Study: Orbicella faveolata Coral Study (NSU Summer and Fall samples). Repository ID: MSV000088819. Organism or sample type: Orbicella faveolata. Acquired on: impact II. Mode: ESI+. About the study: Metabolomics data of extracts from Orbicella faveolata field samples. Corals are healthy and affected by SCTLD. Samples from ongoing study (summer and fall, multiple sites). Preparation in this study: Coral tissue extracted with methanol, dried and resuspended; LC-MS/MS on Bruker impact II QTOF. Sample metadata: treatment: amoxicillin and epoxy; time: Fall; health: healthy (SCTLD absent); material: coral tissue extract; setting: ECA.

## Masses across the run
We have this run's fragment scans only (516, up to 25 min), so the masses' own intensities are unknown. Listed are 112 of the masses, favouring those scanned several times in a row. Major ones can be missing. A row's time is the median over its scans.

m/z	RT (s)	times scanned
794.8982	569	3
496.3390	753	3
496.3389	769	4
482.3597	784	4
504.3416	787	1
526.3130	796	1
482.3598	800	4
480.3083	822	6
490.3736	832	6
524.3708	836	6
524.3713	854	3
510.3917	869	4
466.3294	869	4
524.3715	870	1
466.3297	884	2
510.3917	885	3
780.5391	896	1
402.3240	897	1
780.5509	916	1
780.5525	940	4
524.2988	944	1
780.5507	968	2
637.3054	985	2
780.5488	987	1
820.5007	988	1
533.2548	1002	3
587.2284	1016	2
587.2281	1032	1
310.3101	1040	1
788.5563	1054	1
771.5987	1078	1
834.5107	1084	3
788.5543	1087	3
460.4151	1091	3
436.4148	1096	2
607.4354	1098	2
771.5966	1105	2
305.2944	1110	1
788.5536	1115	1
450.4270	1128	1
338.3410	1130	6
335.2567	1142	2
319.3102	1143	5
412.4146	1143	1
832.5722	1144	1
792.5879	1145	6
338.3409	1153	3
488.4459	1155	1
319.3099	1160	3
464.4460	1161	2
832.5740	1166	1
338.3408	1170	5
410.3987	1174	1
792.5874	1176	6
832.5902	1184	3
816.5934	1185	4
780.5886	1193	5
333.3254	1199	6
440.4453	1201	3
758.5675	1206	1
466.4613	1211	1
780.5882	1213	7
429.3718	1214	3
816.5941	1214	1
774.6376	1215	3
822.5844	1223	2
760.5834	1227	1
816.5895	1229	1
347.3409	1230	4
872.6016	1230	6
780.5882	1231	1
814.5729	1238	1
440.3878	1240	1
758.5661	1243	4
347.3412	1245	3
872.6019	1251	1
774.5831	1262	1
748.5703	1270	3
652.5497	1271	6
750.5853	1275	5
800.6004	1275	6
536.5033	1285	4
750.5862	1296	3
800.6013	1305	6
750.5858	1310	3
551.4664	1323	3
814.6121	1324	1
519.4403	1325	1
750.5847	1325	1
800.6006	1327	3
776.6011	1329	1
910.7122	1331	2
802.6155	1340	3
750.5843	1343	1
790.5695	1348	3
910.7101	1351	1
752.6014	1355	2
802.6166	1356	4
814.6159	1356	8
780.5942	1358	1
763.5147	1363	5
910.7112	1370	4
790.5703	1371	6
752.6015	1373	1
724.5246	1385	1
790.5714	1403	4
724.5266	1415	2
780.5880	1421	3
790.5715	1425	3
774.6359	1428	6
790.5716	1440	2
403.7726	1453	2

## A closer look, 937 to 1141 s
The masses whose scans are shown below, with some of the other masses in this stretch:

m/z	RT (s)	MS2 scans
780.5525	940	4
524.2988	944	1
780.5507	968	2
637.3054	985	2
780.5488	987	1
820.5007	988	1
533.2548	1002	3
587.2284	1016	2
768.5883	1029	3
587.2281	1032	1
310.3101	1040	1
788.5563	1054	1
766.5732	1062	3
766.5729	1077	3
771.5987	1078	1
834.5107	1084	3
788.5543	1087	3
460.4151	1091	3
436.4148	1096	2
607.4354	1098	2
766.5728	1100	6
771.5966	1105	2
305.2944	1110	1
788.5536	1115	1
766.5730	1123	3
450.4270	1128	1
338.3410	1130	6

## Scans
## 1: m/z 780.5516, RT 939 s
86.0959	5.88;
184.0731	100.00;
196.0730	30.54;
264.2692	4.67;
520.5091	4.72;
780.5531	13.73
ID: Lipid: PC 36:5 (C44H78NO8P, [M+H]+).

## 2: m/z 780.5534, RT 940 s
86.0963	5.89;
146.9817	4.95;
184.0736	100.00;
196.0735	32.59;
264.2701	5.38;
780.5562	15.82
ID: Peaks explained: 196.0735 C6H15NO4P+, 86.0963 C5H12N+. C44H79NO8P+; most likely C44H78NO8P as [M+H]+. No structure assigned.

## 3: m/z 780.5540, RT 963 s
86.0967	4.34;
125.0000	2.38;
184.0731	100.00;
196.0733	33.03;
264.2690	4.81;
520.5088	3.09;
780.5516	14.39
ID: Level 3: PC 36:5 | C44H78NO8P | [M+H]+.

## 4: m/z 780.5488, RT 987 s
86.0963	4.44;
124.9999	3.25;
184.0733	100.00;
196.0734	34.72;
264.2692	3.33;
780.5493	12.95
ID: Assigned ions: 196.0734 C6H15NO4P+, 86.0963 C5H12N+. Level 3: PC 36:5 | C44H78NO8P | [M+H]+.

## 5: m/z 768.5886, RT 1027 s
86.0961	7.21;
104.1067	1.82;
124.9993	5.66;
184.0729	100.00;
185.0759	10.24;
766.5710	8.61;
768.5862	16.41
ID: Assigned product ions: 124.9993 C2H6O4P+, 86.0961 C5H12N+. Lipid: PC O-36:4 (C44H82NO7P, [M+H]+).

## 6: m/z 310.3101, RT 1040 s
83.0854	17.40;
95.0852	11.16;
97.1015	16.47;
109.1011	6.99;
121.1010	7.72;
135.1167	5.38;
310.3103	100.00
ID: Ion formula C20H40NO+; adduct and structure open.

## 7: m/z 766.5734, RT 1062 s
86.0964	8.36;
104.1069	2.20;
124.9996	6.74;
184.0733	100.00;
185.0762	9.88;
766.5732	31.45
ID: Peaks explained: 124.9996 C2H6O4P+, 86.0964 C5H12N+. [M+H]+ of PC O-36:5, C44H80NO7P (rule-based lipid annotation).

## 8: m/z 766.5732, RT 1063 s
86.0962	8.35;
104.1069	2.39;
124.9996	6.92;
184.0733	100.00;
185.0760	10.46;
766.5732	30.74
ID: Fragment formulas: 124.9996 C2H6O4P+, 86.0962 C5H12N+. ether phosphatidylcholine; PC O-36:5; C44H80NO7P; [M+H]+.

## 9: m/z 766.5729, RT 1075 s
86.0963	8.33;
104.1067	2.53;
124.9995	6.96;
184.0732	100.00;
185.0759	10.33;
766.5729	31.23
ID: Level 3: PC O-36:5 | C44H80NO7P | [M+H]+.

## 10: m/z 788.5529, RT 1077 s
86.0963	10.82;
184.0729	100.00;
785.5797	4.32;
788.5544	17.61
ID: Ion formula C44H80NNaO7P+; adduct and structure open. Another ion of the same compound would help confirm this.

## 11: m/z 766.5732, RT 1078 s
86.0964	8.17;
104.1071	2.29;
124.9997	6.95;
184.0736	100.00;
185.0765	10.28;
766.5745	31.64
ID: Lipid: PC O-36:5 (C44H80NO7P, [M+H]+).

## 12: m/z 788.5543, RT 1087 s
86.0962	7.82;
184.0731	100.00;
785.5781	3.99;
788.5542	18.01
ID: Ion formula C44H80NNaO7P+; adduct and structure open. Another ion of the same compound would help confirm this.

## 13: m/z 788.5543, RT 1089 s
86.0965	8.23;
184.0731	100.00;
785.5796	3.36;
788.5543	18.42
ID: Ion formula C44H80NNaO7P+; adduct and structure open. Class: Glycerophospholipids. Another ion of the same compound would help confirm this.

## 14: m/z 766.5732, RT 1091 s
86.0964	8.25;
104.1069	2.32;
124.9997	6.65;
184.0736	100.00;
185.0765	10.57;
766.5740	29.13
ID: [M+H]+ of PC O-36:5, C44H80NO7P (rule-based lipid annotation).

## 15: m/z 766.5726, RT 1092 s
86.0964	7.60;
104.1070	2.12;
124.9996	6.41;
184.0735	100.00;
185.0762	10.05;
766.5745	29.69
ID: Lipid: PC O-36:5 (C44H80NO7P, [M+H]+).

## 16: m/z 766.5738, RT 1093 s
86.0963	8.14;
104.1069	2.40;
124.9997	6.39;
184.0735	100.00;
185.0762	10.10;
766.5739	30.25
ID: Fragment formulas: 124.9997 C2H6O4P+, 86.0963 C5H12N+. Lipid: PC O-36:5 (C44H80NO7P, [M+H]+).

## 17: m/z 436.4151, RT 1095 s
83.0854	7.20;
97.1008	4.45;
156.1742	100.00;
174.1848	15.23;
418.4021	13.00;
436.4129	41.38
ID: Ion formula C28H54NO2+; adduct and structure open.

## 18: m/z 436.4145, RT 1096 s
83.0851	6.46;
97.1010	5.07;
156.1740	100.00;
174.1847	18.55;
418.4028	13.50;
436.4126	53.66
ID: Assigned ions: 418.4028 C28H52NO+, 174.1847 C10H24NO+, 156.1740 C10H22N+. Ion formula C28H54NO2+; adduct and structure open.

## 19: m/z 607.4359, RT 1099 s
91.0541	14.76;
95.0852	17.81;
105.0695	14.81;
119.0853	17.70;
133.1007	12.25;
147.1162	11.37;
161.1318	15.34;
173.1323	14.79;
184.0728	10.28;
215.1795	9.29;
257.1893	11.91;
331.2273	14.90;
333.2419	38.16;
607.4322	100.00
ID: Assigned ions: 333.2419 C21H33O3+, 161.1318 C12H17+, 119.0853 C9H11+, 95.0852 C7H11+. Ion formula probably C39H59O5+.

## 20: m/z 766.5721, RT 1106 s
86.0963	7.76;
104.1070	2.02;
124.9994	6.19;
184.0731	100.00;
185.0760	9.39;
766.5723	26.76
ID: Fragment formulas: 124.9994 C2H6O4P+, 86.0963 C5H12N+. Level 3: PC O-36:5 | C44H80NO7P | [M+H]+.

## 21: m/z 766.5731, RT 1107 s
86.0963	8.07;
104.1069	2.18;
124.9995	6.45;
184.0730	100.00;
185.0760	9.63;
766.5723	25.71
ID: Fragment formulas: 124.9995 C2H6O4P+, 86.0963 C5H12N+. Lipid: PC O-36:5 (C44H80NO7P, [M+H]+).

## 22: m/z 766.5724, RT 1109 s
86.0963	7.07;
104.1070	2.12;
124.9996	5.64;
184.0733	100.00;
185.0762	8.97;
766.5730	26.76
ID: Assigned ions: 124.9996 C2H6O4P+, 86.0963 C5H12N+. Lipid: PC O-36:5 (C44H80NO7P, [M+H]+). Only the total of carbons and double bonds is known.

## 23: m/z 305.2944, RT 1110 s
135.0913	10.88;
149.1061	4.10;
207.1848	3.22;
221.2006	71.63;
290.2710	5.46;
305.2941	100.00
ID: Fragments: 221.2006 C14H25N2+, 135.0913 C8H11N2+. Ion formula C20H37N2+; adduct and structure open.

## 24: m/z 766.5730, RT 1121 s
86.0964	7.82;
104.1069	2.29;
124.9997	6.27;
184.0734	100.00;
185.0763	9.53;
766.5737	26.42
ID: [M+H]+ of PC O-36:5, C44H80NO7P (rule-based lipid annotation).

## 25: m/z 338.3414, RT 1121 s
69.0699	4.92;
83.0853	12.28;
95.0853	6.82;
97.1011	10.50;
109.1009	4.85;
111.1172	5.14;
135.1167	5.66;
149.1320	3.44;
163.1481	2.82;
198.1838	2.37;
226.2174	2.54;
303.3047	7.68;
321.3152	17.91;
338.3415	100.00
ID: C22H44NO+; most likely C22H43NO as [M+H]+. No structure assigned. Class: Fatty Acyls.

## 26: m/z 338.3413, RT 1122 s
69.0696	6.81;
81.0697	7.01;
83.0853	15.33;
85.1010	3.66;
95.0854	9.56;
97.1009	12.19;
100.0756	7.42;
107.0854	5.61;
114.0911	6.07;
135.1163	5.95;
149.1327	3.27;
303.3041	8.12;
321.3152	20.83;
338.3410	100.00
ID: Neutral losses: H3N (ammonia) to 321.3152. [M+H]+ of C22H43NO. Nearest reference: FA 22:1 amide; the fit is partial.

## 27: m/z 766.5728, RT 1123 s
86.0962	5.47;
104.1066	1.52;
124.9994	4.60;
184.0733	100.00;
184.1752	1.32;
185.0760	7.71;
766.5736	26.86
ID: Peaks explained: 124.9994 C2H6O4P+, 86.0962 C5H12N+. Level 3: PC O-36:5 | C44H80NO7P | [M+H]+. Only the total of carbons and double bonds is known.

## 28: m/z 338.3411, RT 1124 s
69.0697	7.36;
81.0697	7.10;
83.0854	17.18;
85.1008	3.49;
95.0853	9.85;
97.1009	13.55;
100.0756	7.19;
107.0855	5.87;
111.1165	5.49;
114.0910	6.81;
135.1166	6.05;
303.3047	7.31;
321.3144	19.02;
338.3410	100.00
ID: Fragment formulas: 321.3144 C22H41O+, 83.0854 C6H11+. [M+H]+ of C22H43NO. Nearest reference: FA 22:1 amide; the fit is partial.

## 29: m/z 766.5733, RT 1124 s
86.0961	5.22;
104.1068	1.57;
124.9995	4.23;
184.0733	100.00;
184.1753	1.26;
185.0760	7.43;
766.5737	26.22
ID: Assigned product ions: 124.9995 C2H6O4P+, 86.0961 C5H12N+. [M+H]+ of PC O-36:5, C44H80NO7P (rule-based lipid annotation).

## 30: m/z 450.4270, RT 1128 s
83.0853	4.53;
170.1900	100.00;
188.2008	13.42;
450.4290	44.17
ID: Ion formula C29H56NO2+; adduct and structure open.

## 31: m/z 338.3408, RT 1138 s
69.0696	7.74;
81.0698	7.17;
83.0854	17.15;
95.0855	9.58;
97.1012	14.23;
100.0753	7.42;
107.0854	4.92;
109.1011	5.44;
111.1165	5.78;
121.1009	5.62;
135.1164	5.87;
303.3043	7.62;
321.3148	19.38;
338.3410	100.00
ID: Level 3: C22H43NO | [M+H]+ | FA 22:1 amide or isomer.

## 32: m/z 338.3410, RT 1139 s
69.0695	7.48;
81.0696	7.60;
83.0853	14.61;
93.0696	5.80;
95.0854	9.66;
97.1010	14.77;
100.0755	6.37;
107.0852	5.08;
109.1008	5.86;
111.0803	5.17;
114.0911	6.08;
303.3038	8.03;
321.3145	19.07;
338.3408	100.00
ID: C22H43NO, [M+H]+: FA 22:1 amide or an isomer (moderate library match).

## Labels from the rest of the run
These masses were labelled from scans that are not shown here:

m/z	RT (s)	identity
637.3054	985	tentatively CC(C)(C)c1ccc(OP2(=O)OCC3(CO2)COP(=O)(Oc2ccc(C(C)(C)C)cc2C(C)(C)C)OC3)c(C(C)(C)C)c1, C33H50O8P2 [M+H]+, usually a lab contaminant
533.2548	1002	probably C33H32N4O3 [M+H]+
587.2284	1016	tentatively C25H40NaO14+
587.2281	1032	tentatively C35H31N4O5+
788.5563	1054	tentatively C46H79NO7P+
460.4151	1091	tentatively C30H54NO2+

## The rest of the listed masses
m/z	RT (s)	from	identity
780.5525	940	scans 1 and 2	PC 36:5, C44H78NO8P [M+H]+
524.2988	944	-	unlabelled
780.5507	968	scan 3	PC 36:5, C44H78NO8P [M+H]+
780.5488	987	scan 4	PC 36:5, C44H78NO8P [M+H]+
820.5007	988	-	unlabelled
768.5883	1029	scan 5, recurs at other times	PC O-36:4, C44H82NO7P [M+H]+ (perhaps background, or a peak's tail)
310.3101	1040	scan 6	C20H40NO+
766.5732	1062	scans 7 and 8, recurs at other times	PC O-36:5, C44H80NO7P [M+H]+ (perhaps background, or a peak's tail)
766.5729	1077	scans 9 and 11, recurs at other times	PC O-36:5, C44H80NO7P [M+H]+ (perhaps background, or a peak's tail)
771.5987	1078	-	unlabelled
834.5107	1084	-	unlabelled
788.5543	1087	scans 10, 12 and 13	probably C44H80NNaO7P+
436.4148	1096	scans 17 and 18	C28H54NO2+
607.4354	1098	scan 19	tentatively C39H59O5+
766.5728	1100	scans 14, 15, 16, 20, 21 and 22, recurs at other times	PC O-36:5, C44H80NO7P [M+H]+ (perhaps background, or a peak's tail)
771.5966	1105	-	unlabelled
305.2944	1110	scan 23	C20H37N2+
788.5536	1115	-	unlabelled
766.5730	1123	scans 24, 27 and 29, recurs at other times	PC O-36:5, C44H80NO7P [M+H]+ (perhaps background, or a peak's tail)
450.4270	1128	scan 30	C29H56NO2+
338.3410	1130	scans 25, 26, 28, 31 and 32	tentatively FA 22:1 amide or an isomer, C22H43NO [M+H]+, usually a lab contaminant